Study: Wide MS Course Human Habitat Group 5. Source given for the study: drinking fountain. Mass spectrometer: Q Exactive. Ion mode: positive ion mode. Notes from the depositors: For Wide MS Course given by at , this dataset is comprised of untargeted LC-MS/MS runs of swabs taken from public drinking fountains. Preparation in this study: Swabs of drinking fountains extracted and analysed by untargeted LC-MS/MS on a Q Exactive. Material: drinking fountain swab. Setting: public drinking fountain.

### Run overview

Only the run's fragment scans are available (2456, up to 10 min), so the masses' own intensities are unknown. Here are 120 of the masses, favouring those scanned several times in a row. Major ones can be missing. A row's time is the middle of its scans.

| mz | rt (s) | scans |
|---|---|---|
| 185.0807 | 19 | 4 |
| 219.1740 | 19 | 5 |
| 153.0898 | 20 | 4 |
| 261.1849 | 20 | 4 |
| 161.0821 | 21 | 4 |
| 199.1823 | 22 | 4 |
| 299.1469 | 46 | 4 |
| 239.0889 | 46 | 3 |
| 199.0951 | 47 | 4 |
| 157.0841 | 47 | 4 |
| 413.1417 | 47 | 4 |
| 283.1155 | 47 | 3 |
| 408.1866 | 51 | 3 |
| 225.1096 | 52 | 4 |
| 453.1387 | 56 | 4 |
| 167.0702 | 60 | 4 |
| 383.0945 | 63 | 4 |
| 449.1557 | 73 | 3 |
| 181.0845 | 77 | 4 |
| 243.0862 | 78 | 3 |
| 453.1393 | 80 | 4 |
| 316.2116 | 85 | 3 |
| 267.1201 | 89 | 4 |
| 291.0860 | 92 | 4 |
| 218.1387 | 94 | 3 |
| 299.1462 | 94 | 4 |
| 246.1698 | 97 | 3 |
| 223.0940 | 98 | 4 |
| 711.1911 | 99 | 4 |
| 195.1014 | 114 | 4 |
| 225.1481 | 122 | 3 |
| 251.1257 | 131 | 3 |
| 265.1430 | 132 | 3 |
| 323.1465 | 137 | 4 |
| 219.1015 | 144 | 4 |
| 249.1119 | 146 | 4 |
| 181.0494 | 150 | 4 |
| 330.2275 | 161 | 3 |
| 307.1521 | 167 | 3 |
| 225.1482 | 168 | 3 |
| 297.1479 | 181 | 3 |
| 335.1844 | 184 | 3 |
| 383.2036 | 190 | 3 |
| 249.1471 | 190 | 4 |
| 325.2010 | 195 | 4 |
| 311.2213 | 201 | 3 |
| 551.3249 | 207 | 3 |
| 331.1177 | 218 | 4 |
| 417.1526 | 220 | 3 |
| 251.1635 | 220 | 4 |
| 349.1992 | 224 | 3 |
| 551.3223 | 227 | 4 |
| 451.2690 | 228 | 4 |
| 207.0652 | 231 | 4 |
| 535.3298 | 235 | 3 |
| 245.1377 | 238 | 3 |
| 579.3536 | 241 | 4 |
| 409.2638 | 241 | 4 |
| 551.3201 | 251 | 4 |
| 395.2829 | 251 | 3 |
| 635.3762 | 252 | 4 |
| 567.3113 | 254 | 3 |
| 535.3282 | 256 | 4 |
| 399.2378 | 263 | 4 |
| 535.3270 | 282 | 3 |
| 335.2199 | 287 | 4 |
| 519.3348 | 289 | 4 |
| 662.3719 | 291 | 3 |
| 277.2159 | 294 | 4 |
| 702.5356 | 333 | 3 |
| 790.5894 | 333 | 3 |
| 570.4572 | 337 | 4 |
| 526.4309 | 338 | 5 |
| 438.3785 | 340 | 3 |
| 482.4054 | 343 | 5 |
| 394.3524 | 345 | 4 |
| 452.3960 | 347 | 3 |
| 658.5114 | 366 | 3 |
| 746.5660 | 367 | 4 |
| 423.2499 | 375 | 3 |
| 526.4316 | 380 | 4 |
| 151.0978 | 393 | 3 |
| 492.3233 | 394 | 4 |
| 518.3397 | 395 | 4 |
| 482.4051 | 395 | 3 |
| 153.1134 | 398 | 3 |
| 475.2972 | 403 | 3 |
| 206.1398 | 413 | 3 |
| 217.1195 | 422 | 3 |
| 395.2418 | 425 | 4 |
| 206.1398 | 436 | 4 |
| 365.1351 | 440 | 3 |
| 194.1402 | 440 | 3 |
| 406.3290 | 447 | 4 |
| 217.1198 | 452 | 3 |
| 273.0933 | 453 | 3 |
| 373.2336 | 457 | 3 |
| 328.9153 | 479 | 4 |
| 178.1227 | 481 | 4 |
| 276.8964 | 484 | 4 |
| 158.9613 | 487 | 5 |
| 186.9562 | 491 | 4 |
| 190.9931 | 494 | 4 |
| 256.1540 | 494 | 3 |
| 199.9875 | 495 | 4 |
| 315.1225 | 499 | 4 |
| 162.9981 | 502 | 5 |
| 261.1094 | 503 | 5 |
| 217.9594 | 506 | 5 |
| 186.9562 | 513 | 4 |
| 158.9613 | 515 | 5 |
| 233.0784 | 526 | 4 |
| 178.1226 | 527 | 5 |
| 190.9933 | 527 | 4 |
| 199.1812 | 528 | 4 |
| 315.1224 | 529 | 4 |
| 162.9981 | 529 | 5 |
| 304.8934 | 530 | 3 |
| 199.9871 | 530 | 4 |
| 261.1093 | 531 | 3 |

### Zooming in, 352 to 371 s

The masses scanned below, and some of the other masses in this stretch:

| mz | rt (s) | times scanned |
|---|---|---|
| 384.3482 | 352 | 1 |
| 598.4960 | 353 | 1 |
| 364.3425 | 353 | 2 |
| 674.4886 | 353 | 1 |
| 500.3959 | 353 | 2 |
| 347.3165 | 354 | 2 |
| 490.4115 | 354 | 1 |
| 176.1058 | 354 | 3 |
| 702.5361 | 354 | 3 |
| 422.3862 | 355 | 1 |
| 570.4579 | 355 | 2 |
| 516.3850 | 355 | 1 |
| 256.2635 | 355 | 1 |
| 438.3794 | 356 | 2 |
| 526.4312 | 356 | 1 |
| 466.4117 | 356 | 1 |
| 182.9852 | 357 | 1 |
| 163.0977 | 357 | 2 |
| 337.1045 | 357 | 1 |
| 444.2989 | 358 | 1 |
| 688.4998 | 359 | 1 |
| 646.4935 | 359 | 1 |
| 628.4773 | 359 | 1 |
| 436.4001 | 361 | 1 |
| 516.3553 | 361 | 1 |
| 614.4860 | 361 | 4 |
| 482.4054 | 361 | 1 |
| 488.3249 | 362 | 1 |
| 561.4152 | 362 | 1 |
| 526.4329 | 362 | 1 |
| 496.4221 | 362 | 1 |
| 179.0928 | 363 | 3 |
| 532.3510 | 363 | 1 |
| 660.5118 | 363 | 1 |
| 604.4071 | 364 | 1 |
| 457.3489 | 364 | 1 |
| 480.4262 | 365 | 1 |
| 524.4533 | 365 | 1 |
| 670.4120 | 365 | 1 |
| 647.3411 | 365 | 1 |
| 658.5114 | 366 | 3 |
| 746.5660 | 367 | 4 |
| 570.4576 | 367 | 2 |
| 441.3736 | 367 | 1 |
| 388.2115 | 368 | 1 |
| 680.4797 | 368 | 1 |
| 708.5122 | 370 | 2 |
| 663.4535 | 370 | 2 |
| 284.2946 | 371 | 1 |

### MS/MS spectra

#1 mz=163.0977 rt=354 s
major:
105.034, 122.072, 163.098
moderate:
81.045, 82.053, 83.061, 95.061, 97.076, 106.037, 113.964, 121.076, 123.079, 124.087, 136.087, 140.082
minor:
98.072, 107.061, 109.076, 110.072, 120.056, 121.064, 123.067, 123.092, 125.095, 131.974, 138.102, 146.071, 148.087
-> Composition C8H11N4+; not identified further. Estimated probability 1.00.
Peak formulas, by exact mass:
- 163.098 C8H11N4+ precursor
- 146.071 C8H8N3+
- 136.087 C7H10N3+
- 124.087 C6H10N3+
- 122.072 C6H8N3+
- 121.076 C7H9N2+
- 120.056 C6H6N3+
- 110.072 C5H8N3+
- 107.061 C6H7N2+
- 98.072 C4H8N3+
- 97.076 C5H9N2+
- 95.061 C5H7N2+
- 83.061 C4H7N2+
- 81.045 C4H5N2+

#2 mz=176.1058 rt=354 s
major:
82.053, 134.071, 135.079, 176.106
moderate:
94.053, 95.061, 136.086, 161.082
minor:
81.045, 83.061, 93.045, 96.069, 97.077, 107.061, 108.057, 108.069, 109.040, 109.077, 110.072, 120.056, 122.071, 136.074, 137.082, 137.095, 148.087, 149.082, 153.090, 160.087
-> Low-mass fragments fit 161.082 C8H9N4+, 137.082 C6H9N4+, 134.071 C7H8N3+, 120.056 C6H6N3+, 110.072 C5H8N3+.

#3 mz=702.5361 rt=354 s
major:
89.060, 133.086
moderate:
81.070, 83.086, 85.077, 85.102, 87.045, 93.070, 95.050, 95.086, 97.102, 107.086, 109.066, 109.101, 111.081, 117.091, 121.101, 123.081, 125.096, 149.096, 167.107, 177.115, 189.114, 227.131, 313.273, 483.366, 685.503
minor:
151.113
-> Ion formula probably C35H76NO12+. Estimated probability 0.75.
Peak formulas, by exact mass:
- 313.273 C19H37O3+
- 227.131 C15H17NO+•
- 189.114 C12H15NO+•
- 177.115 C11H15NO+•
- 167.107 C10H15O2+
- 117.091 C6H13O2+
- 111.081 C7H11O+
- 109.101 C8H13+
- 107.086 C8H11+
- 97.102 C7H13+
- 95.086 C7H11+
- 95.050 C6H7O+
- 93.070 C7H9+
- 89.060 C4H9O2+
- 87.045 C4H7O2+
- 85.102 C6H13+
- 83.086 C6H11+
- 81.070 C6H9+

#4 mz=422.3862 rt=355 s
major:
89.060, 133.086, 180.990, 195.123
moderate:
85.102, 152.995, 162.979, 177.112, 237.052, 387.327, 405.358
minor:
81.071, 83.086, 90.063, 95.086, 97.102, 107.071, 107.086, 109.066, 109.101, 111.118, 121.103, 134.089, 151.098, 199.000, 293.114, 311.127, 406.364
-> Ion formula probably C23H52NO5+. Estimated probability 0.85.
Peak formulas, by exact mass:
- 405.358 C23H49O5+
- 195.123 C8H19O5+
- 109.101 C8H13+
- 107.071 C4H11O3+
- 97.102 C7H13+
- 95.086 C7H11+
- 85.102 C6H13+
- 83.086 C6H11+
- 81.071 C6H9+

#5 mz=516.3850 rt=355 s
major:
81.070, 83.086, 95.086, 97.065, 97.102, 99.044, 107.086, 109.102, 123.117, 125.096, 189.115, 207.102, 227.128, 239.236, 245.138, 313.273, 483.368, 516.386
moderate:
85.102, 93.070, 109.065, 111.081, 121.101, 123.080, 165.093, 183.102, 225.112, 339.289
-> Low-mass fragments fit 123.117 C9H15+, 111.081 C7H11O+, 109.102 C8H13+, 109.065 C7H9O+, 107.086 C8H11+, 99.044 C5H7O2+, 97.102 C7H13+, 97.065 C6H9O+, 95.086 C7H11+, 93.070 C7H9+, 85.102 C6H13+, 83.086 C6H11+, 81.070 C6H9+.

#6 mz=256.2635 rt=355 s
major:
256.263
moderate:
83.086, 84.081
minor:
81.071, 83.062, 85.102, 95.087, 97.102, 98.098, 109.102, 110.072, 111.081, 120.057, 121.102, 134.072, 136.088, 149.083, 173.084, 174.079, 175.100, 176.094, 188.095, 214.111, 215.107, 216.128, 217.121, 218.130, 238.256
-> Composition C16H34NO+; not identified further.

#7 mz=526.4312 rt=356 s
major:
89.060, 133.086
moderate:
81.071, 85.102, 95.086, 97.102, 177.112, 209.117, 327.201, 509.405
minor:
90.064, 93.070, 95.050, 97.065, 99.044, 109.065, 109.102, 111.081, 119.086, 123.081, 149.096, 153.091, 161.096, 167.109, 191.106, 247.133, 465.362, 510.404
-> C27H60NO8+; most likely C27H56O8 as [M+NH4]+. No structure assigned. A better scan would help confirm this. Estimated probability 0.89.
Peak formulas, by exact mass:
- 509.405 C27H57O8+
- 327.201 C14H31O8+
- 209.117 C12H17O3+
- 191.106 C12H15O2+
- 161.096 C11H13O+
- 119.086 C9H11+
- 111.081 C7H11O+
- 109.102 C8H13+
- 109.065 C7H9O+
- 99.044 C5H7O2+
- 97.102 C7H13+
- 97.065 C6H9O+
- 95.086 C7H11+
- 95.050 C6H7O+
- 93.070 C7H9+
- 85.102 C6H13+
- 81.071 C6H9+

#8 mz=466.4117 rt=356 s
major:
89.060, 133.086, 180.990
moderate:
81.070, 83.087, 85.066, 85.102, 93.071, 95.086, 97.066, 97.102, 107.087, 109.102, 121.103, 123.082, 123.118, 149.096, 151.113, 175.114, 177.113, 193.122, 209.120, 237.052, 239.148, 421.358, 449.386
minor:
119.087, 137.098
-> C25H56NO6+; most likely C25H52O6 as [M+NH4]+. No structure assigned. A better scan would help confirm this. Estimated probability 0.75.
Structure candidates for C25H52O6 [M+NH4]+, most likely first:
- 0.25 CCCCCCCCCCCCCCCOCCOCCOCCOCCOCCO
- 0.75 none of these
Peak formulas, by exact mass:
- 239.148 C10H23O6+
- 193.122 C12H17O2+
- 109.102 C8H13+
- 95.086 C7H11+
- 85.102 C6H13+
- 81.070 C6H9+

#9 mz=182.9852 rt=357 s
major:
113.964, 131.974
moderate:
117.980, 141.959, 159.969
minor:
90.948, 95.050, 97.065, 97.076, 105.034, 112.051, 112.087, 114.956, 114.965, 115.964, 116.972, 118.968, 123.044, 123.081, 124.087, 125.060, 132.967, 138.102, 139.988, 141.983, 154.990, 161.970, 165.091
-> Likely inorganic or metal-containing ion. Estimated probability 0.80.

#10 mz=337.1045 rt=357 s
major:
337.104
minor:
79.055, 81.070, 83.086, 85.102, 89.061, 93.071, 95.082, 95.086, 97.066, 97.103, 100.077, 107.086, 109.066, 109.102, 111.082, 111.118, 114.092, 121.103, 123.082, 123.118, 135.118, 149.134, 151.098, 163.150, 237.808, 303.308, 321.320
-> Composition C18H18NaO5+; not identified further. Another ion of the same compound would help confirm this.

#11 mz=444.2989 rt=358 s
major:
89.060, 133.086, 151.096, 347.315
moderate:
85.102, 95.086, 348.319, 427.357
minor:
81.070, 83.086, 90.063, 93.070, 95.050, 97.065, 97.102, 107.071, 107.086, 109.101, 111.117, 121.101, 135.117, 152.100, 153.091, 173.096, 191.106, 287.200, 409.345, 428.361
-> [M+NH4]+ of C20H42O7S; probably 2-[2-(2-tetradecoxyethoxy)ethoxy]ethyl hydrogen sulfate, CCCCCCCCCCCCCCOCCOCCOCCOS(=O)(=O)O or a near isomer. Estimated probability 0.70.
Peak formulas, by exact mass:
- 347.315 C20H43O4+
- 191.106 C12H15O2+
- 151.096 C6H15O4+
- 109.101 C8H13+
- 107.086 C8H11+
- 107.071 C4H11O3+
- 97.102 C7H13+
- 97.065 C6H9O+
- 95.086 C7H11+
- 95.050 C6H7O+
- 89.060 C4H9O2+
- 85.102 C6H13+
- 83.086 C6H11+
- 81.070 C6H9+

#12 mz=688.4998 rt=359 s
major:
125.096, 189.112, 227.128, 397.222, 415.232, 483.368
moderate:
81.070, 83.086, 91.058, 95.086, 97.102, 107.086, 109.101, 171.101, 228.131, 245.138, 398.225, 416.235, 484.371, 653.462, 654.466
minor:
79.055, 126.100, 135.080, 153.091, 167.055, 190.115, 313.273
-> Ion formula probably C37H70NO10+.
Peak formulas, by exact mass:
- 653.462 C37H65O9+
- 483.368 C28H51O6+
- 415.232 C21H35O8+
- 313.273 C19H37O3+
- 245.138 C12H21O5+
- 227.128 C12H19O4+
- 189.112 C9H17O4+
- 171.101 C9H15O3+
- 167.055 C5H11O6+
- 109.101 C8H13+
- 107.086 C8H11+
- 97.102 C7H13+
- 95.086 C7H11+
- 83.086 C6H11+
- 81.070 C6H9+
- 79.055 C6H7+

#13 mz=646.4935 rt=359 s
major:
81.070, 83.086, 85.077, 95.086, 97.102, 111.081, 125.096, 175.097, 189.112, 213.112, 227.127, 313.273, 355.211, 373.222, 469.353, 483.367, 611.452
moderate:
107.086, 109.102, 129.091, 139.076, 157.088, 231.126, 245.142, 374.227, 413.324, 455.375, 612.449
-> Low-mass fragments fit 139.076 C8H11O2+, 129.091 C7H13O2+, 111.081 C7H11O+, 109.102 C8H13+, 107.086 C8H11+, 97.102 C7H13+, 95.086 C7H11+, 85.077 C4H9N2+, 83.086 C6H11+, 81.070 C6H9+.

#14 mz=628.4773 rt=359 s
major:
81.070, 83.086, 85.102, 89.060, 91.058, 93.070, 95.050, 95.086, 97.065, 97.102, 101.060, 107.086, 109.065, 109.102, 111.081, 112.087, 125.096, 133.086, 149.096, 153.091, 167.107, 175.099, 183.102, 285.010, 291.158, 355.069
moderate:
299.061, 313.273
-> Ion formula probably C35H66NO8+. Another ion of the same compound would help confirm this. Estimated probability 0.82.
Peak formulas, by exact mass:
- 313.273 C19H37O3+
- 291.158 C17H23O4+
- 183.102 C10H15O3+
- 175.099 C11H13NO+•
- 167.107 C10H15O2+
- 111.081 C7H11O+
- 109.102 C8H13+
- 109.065 C7H9O+
- 107.086 C8H11+
- 101.060 C5H9O2+
- 97.102 C7H13+
- 97.065 C6H9O+
- 95.086 C7H11+
- 95.050 C6H7O+
- 93.070 C7H9+
- 85.102 C6H13+
- 83.086 C6H11+
- 81.070 C6H9+

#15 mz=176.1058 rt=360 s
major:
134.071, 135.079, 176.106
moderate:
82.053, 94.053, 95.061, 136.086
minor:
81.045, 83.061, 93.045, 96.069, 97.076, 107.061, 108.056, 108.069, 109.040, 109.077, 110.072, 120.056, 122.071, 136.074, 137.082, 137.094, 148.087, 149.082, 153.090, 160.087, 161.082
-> Low-mass fragments fit 161.082 C8H9N4+, 137.082 C6H9N4+, 134.071 C7H8N3+.

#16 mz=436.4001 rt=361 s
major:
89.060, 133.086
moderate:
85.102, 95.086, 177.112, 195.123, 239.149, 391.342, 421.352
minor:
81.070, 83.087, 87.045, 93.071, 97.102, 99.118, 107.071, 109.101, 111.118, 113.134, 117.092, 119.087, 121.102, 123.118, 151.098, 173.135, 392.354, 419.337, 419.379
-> C24H54NO5+; most likely C24H50O5 as [M+NH4]+. No structure assigned. Estimated probability 0.81.
Structure candidates for C24H50O5 [M+NH4]+, most likely first:
- 0.50 2-[2-[2-(2-hexadecoxyethoxy)ethoxy]ethoxy]ethanol, CCCCCCCCCCCCCCCCOCCOCCOCCOCCO
- 0.50 none of these
Peak formulas, by exact mass:
- 391.342 C22H47O5+
- 195.123 C8H19O5+
- 109.101 C8H13+
- 107.071 C4H11O3+
- 97.102 C7H13+
- 95.086 C7H11+
- 85.102 C6H13+
- 81.070 C6H9+

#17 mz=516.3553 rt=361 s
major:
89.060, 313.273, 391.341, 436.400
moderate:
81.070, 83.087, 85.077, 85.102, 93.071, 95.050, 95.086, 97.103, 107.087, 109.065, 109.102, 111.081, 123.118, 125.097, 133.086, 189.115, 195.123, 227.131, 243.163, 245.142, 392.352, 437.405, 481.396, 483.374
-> Ion formula probably C24H54NO8S+. The call may need more than this one scan.

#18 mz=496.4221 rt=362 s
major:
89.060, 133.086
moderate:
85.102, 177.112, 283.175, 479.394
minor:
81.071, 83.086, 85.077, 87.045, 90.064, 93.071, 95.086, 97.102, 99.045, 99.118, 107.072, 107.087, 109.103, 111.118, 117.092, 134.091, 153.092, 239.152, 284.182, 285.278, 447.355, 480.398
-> Tentatively 3,6,9,12,15,18-Hexaoxadotriacontan-1-ol, CCCCCCCCCCCCCCOCCOCCOCCOCCOCCOCCO or a related isomer (C26H54O7, [M+NH4]+). Estimated probability 0.58. Class: Organooxygen compounds.
Peak formulas, by exact mass:
- 479.394 C26H55O7+
- 283.175 C12H27O7+
- 97.102 C7H13+
- 95.086 C7H11+
- 87.045 C4H7O2+
- 85.102 C6H13+
- 83.086 C6H11+
- 81.071 C6H9+

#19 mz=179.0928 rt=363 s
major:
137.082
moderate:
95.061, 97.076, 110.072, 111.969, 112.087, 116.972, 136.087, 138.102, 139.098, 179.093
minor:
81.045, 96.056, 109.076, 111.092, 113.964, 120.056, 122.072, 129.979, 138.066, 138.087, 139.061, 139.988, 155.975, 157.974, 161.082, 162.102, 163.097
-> C8H11N4O+; most likely C8H10N4O as [M+H]+. No structure assigned. Estimated probability 0.83.
Peak formulas, by exact mass:
- 179.093 C8H11N4O+ precursor
- 161.082 C8H9N4+
- 139.061 C5H7N4O+
- 138.066 C6H8N3O+
- 137.082 C6H9N4+
- 136.087 C7H10N3+
- 122.072 C6H8N3+
- 120.056 C6H6N3+
- 112.087 C5H10N3+
- 111.092 C6H11N2+
- 110.072 C5H8N3+
- 109.076 C6H9N2+
- 97.076 C5H9N2+
- 96.056 C4H6N3+
- 95.061 C5H7N2+
- 81.045 C4H5N2+

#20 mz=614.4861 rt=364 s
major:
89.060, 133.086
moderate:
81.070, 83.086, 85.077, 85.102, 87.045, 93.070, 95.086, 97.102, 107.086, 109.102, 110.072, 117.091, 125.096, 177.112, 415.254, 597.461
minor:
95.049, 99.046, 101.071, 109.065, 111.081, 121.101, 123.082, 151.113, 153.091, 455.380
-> Ion formula probably C31H68NO10+. A better scan would help confirm this. Estimated probability 0.52.
Peak formulas, by exact mass:
- 415.254 C18H39O10+
- 177.112 C8H17O4+
- 117.091 C6H13O2+
- 111.081 C7H11O+
- 109.102 C8H13+
- 109.065 C7H9O+
- 107.086 C8H11+
- 97.102 C7H13+
- 95.086 C7H11+
- 95.049 C6H7O+
- 93.070 C7H9+
- 89.060 C4H9O2+
- 87.045 C4H7O2+
- 85.102 C6H13+
- 83.086 C6H11+
- 81.070 C6H9+

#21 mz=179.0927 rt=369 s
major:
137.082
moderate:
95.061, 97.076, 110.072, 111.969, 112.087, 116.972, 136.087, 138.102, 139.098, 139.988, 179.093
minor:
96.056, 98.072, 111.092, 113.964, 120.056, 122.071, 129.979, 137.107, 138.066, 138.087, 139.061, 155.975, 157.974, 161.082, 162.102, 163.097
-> C8H11N4O+; most likely C8H10N4O as [M+H]+. No structure assigned. Estimated probability 0.83.
Peak formulas, by exact mass:
- 179.093 C8H11N4O+ precursor
- 161.082 C8H9N4+
- 139.061 C5H7N4O+
- 138.066 C6H8N3O+
- 137.082 C6H9N4+
- 136.087 C7H10N3+
- 122.071 C6H8N3+
- 120.056 C6H6N3+
- 112.087 C5H10N3+
- 111.092 C6H11N2+
- 110.072 C5H8N3+
- 97.076 C5H9N2+
- 96.056 C4H6N3+
- 95.061 C5H7N2+

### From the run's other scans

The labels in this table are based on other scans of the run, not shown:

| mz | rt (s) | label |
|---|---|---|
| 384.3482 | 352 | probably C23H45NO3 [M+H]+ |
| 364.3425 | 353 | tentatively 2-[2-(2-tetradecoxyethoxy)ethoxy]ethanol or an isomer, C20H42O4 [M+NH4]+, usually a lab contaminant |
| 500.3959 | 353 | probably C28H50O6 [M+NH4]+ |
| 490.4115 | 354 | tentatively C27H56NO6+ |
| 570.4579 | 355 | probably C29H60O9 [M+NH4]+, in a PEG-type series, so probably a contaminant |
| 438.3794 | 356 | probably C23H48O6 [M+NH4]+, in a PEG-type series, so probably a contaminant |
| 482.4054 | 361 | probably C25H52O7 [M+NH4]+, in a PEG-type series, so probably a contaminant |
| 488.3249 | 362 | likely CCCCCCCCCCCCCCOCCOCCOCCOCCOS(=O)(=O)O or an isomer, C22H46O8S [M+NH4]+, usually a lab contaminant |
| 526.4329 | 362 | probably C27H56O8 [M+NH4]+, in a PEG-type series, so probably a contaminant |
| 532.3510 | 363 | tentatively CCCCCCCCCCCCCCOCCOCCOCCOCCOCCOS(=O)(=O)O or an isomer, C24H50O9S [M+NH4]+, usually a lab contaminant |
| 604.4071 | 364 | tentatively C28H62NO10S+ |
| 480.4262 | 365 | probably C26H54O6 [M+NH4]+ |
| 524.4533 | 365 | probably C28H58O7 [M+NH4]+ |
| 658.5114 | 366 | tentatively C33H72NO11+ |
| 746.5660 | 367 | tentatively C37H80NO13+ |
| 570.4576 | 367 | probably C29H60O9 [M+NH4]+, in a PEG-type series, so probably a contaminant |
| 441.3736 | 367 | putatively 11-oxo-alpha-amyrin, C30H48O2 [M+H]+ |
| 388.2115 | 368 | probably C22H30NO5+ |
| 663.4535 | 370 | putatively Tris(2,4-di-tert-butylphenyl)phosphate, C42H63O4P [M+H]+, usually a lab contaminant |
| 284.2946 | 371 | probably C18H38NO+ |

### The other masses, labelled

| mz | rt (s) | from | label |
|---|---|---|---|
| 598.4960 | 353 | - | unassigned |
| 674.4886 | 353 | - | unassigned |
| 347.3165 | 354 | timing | probably [M+H]+ of the molecule that gives 364.3425 (tentatively 2-[2-(2-tetradecoxyethoxy)ethoxy]ethanol or an isomer), usually a lab contaminant |
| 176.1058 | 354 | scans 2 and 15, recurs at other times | unassigned (perhaps background, or a peak's tail) |
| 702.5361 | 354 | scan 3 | tentatively C35H76NO12+ |
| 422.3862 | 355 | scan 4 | tentatively C23H52NO5+ |
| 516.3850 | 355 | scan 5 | unassigned |
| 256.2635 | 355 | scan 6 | probably C16H34NO+ |
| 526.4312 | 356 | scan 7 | probably C27H56O8 [M+NH4]+, in a PEG-type series, so probably a contaminant |
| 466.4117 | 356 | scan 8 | probably C25H52O6 [M+NH4]+ |
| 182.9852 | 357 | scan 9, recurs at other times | probably an inorganic or metal-containing ion (perhaps background, or a peak's tail) |
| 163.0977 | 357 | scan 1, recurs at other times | C8H11N4+ (perhaps background, or a peak's tail) |
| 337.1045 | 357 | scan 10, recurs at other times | probably C18H18NaO5+ (perhaps background, or a peak's tail) |
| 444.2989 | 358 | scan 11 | likely 2-[2-(2-tetradecoxyethoxy)ethoxy]ethyl hydrogen sulfate or an isomer, C20H42O7S [M+NH4]+, usually a lab contaminant |
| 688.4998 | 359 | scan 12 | tentatively C37H70NO10+ |
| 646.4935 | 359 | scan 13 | unassigned |
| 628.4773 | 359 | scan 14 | tentatively C35H66NO8+ |
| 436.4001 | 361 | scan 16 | probably C24H50O5 [M+NH4]+ |
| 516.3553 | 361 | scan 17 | tentatively C24H54NO8S+ |
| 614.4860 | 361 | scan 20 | tentatively C31H68NO10+ |
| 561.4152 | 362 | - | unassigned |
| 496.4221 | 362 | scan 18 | tentatively 3,6,9,12,15,18-Hexaoxadotriacontan-1-ol or an isomer, C26H54O7 [M+NH4]+, usually a lab contaminant |
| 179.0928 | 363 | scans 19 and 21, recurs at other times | probably C8H10N4O [M+H]+ (perhaps background, or a peak's tail) |
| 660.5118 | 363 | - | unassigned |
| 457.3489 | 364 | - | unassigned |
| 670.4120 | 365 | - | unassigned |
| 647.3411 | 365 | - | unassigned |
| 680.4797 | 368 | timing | probably [M+NH4]+ of the molecule that gives 663.4535 (putatively Tris(2,4-di-tert-butylphenyl)phosphate), usually a lab contaminant |
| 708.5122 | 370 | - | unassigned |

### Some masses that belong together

- At 353 s, 2 masses probably come from one molecule, tentatively 2-[2-(2-tetradecoxyethoxy)ethoxy]ethanol or an isomer (C20H42O4), usually a lab contaminant: 364.3425 [M+NH4]+ and 347.3165 [M+H]+.
- At 370 s, 2 masses probably come from one molecule, putatively Tris(2,4-di-tert-butylphenyl)phosphate (C42H63O4P), usually a lab contaminant: 663.4535 [M+H]+ and 680.4797 [M+NH4]+.